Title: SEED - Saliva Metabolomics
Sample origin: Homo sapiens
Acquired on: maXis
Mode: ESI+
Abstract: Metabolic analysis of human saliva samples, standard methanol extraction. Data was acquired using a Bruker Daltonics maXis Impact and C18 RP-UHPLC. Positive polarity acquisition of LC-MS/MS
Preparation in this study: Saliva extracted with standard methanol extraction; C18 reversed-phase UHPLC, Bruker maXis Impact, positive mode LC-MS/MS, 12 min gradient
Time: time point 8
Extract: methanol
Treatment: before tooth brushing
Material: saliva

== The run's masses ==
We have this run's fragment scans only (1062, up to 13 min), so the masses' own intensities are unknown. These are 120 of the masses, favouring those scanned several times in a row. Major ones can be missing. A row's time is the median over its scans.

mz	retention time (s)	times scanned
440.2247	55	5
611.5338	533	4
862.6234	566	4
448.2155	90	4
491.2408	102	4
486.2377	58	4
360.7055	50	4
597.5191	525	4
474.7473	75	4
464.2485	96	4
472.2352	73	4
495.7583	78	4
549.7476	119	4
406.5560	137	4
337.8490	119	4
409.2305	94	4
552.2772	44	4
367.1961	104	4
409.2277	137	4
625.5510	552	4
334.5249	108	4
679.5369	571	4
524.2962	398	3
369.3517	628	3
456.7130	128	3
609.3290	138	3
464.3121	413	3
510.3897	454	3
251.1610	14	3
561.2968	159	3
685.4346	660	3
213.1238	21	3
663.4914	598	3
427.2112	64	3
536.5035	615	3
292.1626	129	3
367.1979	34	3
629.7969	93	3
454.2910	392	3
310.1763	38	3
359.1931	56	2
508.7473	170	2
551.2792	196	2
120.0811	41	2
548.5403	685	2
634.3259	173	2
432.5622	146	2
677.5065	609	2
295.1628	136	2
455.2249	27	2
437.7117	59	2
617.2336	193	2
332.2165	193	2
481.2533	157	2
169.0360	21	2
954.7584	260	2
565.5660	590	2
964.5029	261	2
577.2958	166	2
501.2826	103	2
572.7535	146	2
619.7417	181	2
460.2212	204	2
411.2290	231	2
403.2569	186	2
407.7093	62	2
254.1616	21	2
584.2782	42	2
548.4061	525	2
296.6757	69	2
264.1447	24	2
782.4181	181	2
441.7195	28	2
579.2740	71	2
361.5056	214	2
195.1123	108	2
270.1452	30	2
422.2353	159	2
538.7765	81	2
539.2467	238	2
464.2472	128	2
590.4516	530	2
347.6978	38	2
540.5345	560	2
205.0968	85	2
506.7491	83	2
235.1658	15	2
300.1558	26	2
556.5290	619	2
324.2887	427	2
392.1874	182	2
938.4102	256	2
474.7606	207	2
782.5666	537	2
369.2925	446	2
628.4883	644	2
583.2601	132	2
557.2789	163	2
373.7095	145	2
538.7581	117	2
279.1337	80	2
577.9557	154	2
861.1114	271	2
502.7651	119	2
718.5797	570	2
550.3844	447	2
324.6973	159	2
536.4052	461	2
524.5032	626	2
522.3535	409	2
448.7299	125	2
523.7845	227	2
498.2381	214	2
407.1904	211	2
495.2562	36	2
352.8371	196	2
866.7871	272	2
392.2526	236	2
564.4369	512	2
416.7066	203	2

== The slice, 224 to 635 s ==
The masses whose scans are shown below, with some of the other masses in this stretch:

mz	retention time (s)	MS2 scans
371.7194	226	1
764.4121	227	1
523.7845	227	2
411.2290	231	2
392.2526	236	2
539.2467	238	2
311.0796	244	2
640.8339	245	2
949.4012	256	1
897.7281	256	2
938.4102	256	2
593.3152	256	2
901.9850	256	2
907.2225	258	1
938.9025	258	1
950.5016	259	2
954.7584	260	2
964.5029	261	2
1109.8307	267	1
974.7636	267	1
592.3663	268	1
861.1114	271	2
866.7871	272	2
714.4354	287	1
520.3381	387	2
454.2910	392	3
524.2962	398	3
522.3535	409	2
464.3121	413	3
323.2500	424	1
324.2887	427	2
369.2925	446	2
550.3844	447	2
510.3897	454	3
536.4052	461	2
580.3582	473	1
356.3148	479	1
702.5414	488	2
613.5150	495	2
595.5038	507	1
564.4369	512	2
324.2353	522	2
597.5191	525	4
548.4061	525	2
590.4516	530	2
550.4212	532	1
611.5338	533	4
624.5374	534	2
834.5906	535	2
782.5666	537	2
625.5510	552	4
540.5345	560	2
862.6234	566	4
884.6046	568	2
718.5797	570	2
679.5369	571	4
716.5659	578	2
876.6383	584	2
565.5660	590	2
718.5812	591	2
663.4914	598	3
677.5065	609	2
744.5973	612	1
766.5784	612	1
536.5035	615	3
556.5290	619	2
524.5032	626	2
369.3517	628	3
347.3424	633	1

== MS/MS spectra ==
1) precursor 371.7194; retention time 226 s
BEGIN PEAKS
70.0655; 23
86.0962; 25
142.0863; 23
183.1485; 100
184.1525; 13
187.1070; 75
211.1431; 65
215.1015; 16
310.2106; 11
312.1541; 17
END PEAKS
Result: By mass alone: 86.0962 C5H12N+, 70.0655 C4H8N+. Commonly read as 86.0962 (leucine or isoleucine immonium), 70.0655 (proline immonium), though other structures fit.

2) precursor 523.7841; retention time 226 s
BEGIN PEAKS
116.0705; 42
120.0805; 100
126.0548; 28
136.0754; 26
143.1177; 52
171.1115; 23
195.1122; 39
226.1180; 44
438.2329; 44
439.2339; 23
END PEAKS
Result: By mass alone: 120.0805 C8H10N+, 116.0705 C5H10NO2+. Commonly read as 120.0805 (phenylalanine immonium), though other structures fit.

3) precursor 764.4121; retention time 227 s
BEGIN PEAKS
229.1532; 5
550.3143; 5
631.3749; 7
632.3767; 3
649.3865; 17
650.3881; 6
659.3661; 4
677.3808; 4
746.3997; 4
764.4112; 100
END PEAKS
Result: C34H59N7NaO11+; most likely C34H59N7O11 as [M+Na]+. No structure assigned. Another ion of the same compound would help confirm this. Estimated probability 0.88.

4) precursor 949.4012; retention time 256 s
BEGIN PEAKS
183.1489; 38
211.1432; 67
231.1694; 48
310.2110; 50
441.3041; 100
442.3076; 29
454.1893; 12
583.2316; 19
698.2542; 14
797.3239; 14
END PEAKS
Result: Unknown.

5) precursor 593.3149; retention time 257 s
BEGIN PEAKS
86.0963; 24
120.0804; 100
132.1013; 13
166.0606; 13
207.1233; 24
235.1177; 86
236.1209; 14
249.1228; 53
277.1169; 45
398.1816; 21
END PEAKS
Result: By mass alone: 120.0804 C8H10N+, 86.0963 C5H12N+. Commonly read as 120.0804 (phenylalanine immonium), 86.0963 (leucine or isoleucine immonium), though other structures fit.

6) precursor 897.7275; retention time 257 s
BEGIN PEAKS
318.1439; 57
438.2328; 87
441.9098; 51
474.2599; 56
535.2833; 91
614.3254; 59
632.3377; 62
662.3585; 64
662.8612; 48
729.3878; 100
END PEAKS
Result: Not annotated.

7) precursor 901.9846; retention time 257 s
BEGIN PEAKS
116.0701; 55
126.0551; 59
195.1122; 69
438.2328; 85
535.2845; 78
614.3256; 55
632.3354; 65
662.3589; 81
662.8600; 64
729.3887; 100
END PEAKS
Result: By mass alone: 116.0701 C5H10NO2+.

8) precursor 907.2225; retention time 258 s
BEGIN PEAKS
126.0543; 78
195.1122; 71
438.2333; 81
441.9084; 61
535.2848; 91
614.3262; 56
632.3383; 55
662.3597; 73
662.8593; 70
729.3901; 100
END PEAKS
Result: Unknown.

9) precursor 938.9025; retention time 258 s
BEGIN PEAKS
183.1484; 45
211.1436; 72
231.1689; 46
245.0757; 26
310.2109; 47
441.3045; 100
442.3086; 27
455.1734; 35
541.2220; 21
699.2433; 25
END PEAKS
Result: Not annotated.

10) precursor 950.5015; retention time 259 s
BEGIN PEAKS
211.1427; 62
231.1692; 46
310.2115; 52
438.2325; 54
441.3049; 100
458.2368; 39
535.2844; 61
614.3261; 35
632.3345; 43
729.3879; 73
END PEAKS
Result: Unassigned.

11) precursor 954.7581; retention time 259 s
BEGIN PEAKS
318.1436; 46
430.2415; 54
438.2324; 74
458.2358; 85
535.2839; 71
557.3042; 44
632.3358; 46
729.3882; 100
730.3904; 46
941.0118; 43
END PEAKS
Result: Unknown.

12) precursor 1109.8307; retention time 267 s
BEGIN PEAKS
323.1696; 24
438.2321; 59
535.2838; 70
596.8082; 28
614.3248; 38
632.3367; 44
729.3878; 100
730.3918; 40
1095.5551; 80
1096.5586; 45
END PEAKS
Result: No annotation.

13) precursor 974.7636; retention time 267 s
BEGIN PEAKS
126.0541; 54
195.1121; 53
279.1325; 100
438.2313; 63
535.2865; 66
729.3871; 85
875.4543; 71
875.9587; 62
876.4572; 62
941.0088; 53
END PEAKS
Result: No confident match or formula.

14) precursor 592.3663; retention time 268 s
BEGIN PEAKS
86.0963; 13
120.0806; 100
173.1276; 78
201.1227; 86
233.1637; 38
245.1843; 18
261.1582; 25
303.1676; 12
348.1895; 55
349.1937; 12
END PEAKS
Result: By mass alone: 120.0806 C8H10N+, 86.0963 C5H12N+. Commonly read as 120.0806 (phenylalanine immonium), though other structures fit.

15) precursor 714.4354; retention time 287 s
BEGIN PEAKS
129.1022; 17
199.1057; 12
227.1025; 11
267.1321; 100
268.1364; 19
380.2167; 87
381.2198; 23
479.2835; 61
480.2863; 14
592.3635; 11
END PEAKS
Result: Unknown.

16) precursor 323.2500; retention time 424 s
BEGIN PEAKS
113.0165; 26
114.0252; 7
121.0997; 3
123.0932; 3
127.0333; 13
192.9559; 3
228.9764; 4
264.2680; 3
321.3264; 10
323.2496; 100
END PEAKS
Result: No confident match or formula.

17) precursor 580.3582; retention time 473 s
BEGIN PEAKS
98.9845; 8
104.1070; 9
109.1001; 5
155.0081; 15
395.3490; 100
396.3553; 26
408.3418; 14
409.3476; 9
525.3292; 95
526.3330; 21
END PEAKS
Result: A weak lead: LPS 22:1, C28H54NO9P, [M+H]+.

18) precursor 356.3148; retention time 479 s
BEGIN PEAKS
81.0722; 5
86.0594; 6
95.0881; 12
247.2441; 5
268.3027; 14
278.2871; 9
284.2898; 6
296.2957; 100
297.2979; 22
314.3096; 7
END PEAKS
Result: Precursor loses C2H4O2 to 296.2957. By mass alone: 86.0594 C4H8NO+. Candidate ion formulas, none certain: C21H42NO3+, score 0.34.

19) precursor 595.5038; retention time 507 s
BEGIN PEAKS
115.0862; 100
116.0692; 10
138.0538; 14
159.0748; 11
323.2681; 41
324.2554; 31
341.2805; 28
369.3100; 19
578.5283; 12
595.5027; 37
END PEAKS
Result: [M+H]+ of C35H66N2O5; a weak lead is CCCCCCC=CCCCCCCCC(=O)OC(CCCCCC)CCCCCCC(=O)NC(CCCN)C(=O)O or something close to it. Estimated probability 0.52. Likely class: Carboxylic acids and derivatives.
Peak formulas, by exact mass:
115.0862 = C5H11N2O+
138.0538 = C7H8NO2+
323.2681 = C19H35N2O2+
341.2805 = C19H37N2O3+
369.3100 = C21H41N2O3+
595.5027 = precursor
Structure candidates for C35H66N2O5 [M+H]+, most likely first:
CCCCCCC=CCCCCCCCC(=O)OC(CCCCCC)CCCCCCC(=O)NC(CCCN)C(=O)O: 28%
CCCCC=CCCCCCCCC(=O)OC(CCCCCCCC)CCCCCCC(=O)NC(CCCN)C(=O)O: 7%
CCCCCCC=CCCCCCCCC(=O)OC(CCCCCCC)CCCCCC(=O)NC(CCCN)C(=O)O (in silico): 3%
other: 62%

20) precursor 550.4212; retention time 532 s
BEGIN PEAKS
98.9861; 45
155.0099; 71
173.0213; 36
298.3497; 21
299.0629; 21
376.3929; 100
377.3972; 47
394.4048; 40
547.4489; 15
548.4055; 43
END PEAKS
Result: Ion formula probably C29H61NO6P+. Estimated probability 0.66.
Peak formulas, by exact mass:
155.0099 = C3H8O5P+
173.0213 = C3H10O6P+
376.3929 = C26H50N+
394.4048 = C26H52NO+

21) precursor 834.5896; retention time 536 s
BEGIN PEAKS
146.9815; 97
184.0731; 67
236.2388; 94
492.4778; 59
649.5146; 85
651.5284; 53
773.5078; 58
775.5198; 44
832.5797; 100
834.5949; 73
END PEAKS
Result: Precursor loses C3H9N to 775.5198.

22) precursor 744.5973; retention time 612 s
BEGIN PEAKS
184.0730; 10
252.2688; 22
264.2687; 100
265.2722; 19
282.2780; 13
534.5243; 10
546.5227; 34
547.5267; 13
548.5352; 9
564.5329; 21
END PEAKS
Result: A weak lead: HexCer 36:1;O3, C42H81NO9, [M+H]+. Estimated probability 0.60.
Peak formulas, by exact mass:
252.2688 = C17H34N+
264.2687 = C18H34N+
282.2780 = C18H36NO+
534.5243 = C35H68NO2+
546.5227 = C36H68NO2+
564.5329 = C36H70NO3+

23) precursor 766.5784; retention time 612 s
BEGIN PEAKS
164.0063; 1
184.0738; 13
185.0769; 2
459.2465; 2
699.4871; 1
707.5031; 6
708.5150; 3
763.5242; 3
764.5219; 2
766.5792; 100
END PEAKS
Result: Appears at about the same time as scan 22, and together they fit one molecule, C42H81NO9, as [M+H]+ there and [M+Na]+ here. Without that clue: Precursor loses C3H9N to 707.5031.

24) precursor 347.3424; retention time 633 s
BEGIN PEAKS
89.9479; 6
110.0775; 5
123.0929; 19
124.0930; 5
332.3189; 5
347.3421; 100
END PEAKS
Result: Ion formula probably C23H43N2+. Estimated probability 0.55.
Peak formulas, by exact mass:
123.0929 = C7H11N2+
332.3189 = C22H40N2+•
347.3421 = precursor

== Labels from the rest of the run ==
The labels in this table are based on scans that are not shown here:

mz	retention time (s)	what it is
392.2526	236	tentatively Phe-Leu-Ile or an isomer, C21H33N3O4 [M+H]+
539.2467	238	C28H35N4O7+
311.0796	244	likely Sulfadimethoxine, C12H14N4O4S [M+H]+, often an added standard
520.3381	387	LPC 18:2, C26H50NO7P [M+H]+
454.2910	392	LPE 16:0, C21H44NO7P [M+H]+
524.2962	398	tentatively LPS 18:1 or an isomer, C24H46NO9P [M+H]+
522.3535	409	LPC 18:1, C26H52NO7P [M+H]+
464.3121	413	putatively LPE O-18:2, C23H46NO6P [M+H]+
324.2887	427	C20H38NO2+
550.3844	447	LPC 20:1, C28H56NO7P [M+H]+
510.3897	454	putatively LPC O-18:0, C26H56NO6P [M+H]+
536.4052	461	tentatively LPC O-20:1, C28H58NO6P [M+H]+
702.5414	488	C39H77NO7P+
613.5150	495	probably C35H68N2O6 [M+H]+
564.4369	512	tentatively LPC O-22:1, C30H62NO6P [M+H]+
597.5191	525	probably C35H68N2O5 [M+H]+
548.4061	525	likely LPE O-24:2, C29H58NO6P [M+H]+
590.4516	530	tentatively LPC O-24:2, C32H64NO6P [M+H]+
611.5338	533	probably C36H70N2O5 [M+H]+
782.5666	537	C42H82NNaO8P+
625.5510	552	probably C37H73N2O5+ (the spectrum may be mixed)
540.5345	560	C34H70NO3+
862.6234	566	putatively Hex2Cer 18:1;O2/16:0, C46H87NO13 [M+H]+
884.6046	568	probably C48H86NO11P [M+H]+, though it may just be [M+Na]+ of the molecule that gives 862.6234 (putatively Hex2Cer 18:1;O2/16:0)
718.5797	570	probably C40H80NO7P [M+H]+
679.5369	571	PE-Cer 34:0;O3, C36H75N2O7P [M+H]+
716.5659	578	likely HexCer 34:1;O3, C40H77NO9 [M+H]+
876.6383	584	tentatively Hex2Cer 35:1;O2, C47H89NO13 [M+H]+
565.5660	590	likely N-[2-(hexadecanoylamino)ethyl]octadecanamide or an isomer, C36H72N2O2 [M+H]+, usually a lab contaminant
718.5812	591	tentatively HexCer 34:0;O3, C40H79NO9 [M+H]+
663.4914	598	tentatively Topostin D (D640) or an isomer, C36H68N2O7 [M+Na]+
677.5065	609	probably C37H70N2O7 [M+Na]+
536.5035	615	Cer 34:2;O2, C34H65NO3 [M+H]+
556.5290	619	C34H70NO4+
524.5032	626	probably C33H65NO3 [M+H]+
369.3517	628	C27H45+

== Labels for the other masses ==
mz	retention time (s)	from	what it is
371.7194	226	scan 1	not assigned
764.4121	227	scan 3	probably C34H59N7O11 [M+Na]+
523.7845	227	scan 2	not assigned
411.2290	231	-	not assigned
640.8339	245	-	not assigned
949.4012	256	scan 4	not assigned
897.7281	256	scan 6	not assigned
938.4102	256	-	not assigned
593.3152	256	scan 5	not assigned
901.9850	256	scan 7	not assigned
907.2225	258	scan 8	not assigned
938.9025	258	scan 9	not assigned
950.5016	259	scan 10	not assigned
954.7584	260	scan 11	not assigned
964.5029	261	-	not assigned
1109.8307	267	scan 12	not assigned
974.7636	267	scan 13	not assigned
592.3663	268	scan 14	not assigned
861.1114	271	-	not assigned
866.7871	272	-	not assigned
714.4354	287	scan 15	not assigned
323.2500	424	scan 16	not assigned
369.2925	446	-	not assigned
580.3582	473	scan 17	tentatively LPS 22:1, C28H54NO9P [M+H]+
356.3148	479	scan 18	not assigned
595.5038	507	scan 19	tentatively CCCCCCC=CCCCCCCCC(=O)OC(CCCCCC)CCCCCCC(=O)NC(CCCN)C(=O)O or an isomer, C35H66N2O5 [M+H]+
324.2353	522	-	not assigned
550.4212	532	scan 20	tentatively C29H61NO6P+
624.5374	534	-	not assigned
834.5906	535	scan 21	not assigned
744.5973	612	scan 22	tentatively HexCer 36:1;O3, C42H81NO9 [M+H]+
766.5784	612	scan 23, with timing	probably [M+Na]+ of the molecule that gives 744.5973 (tentatively HexCer 36:1;O3)
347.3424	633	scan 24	tentatively C23H43N2+

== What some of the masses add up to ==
- At 612 s, 2 masses probably come from one molecule, tentatively HexCer 36:1;O3 (C42H81NO9): 744.5973 [M+H]+ and 766.5784 [M+Na]+.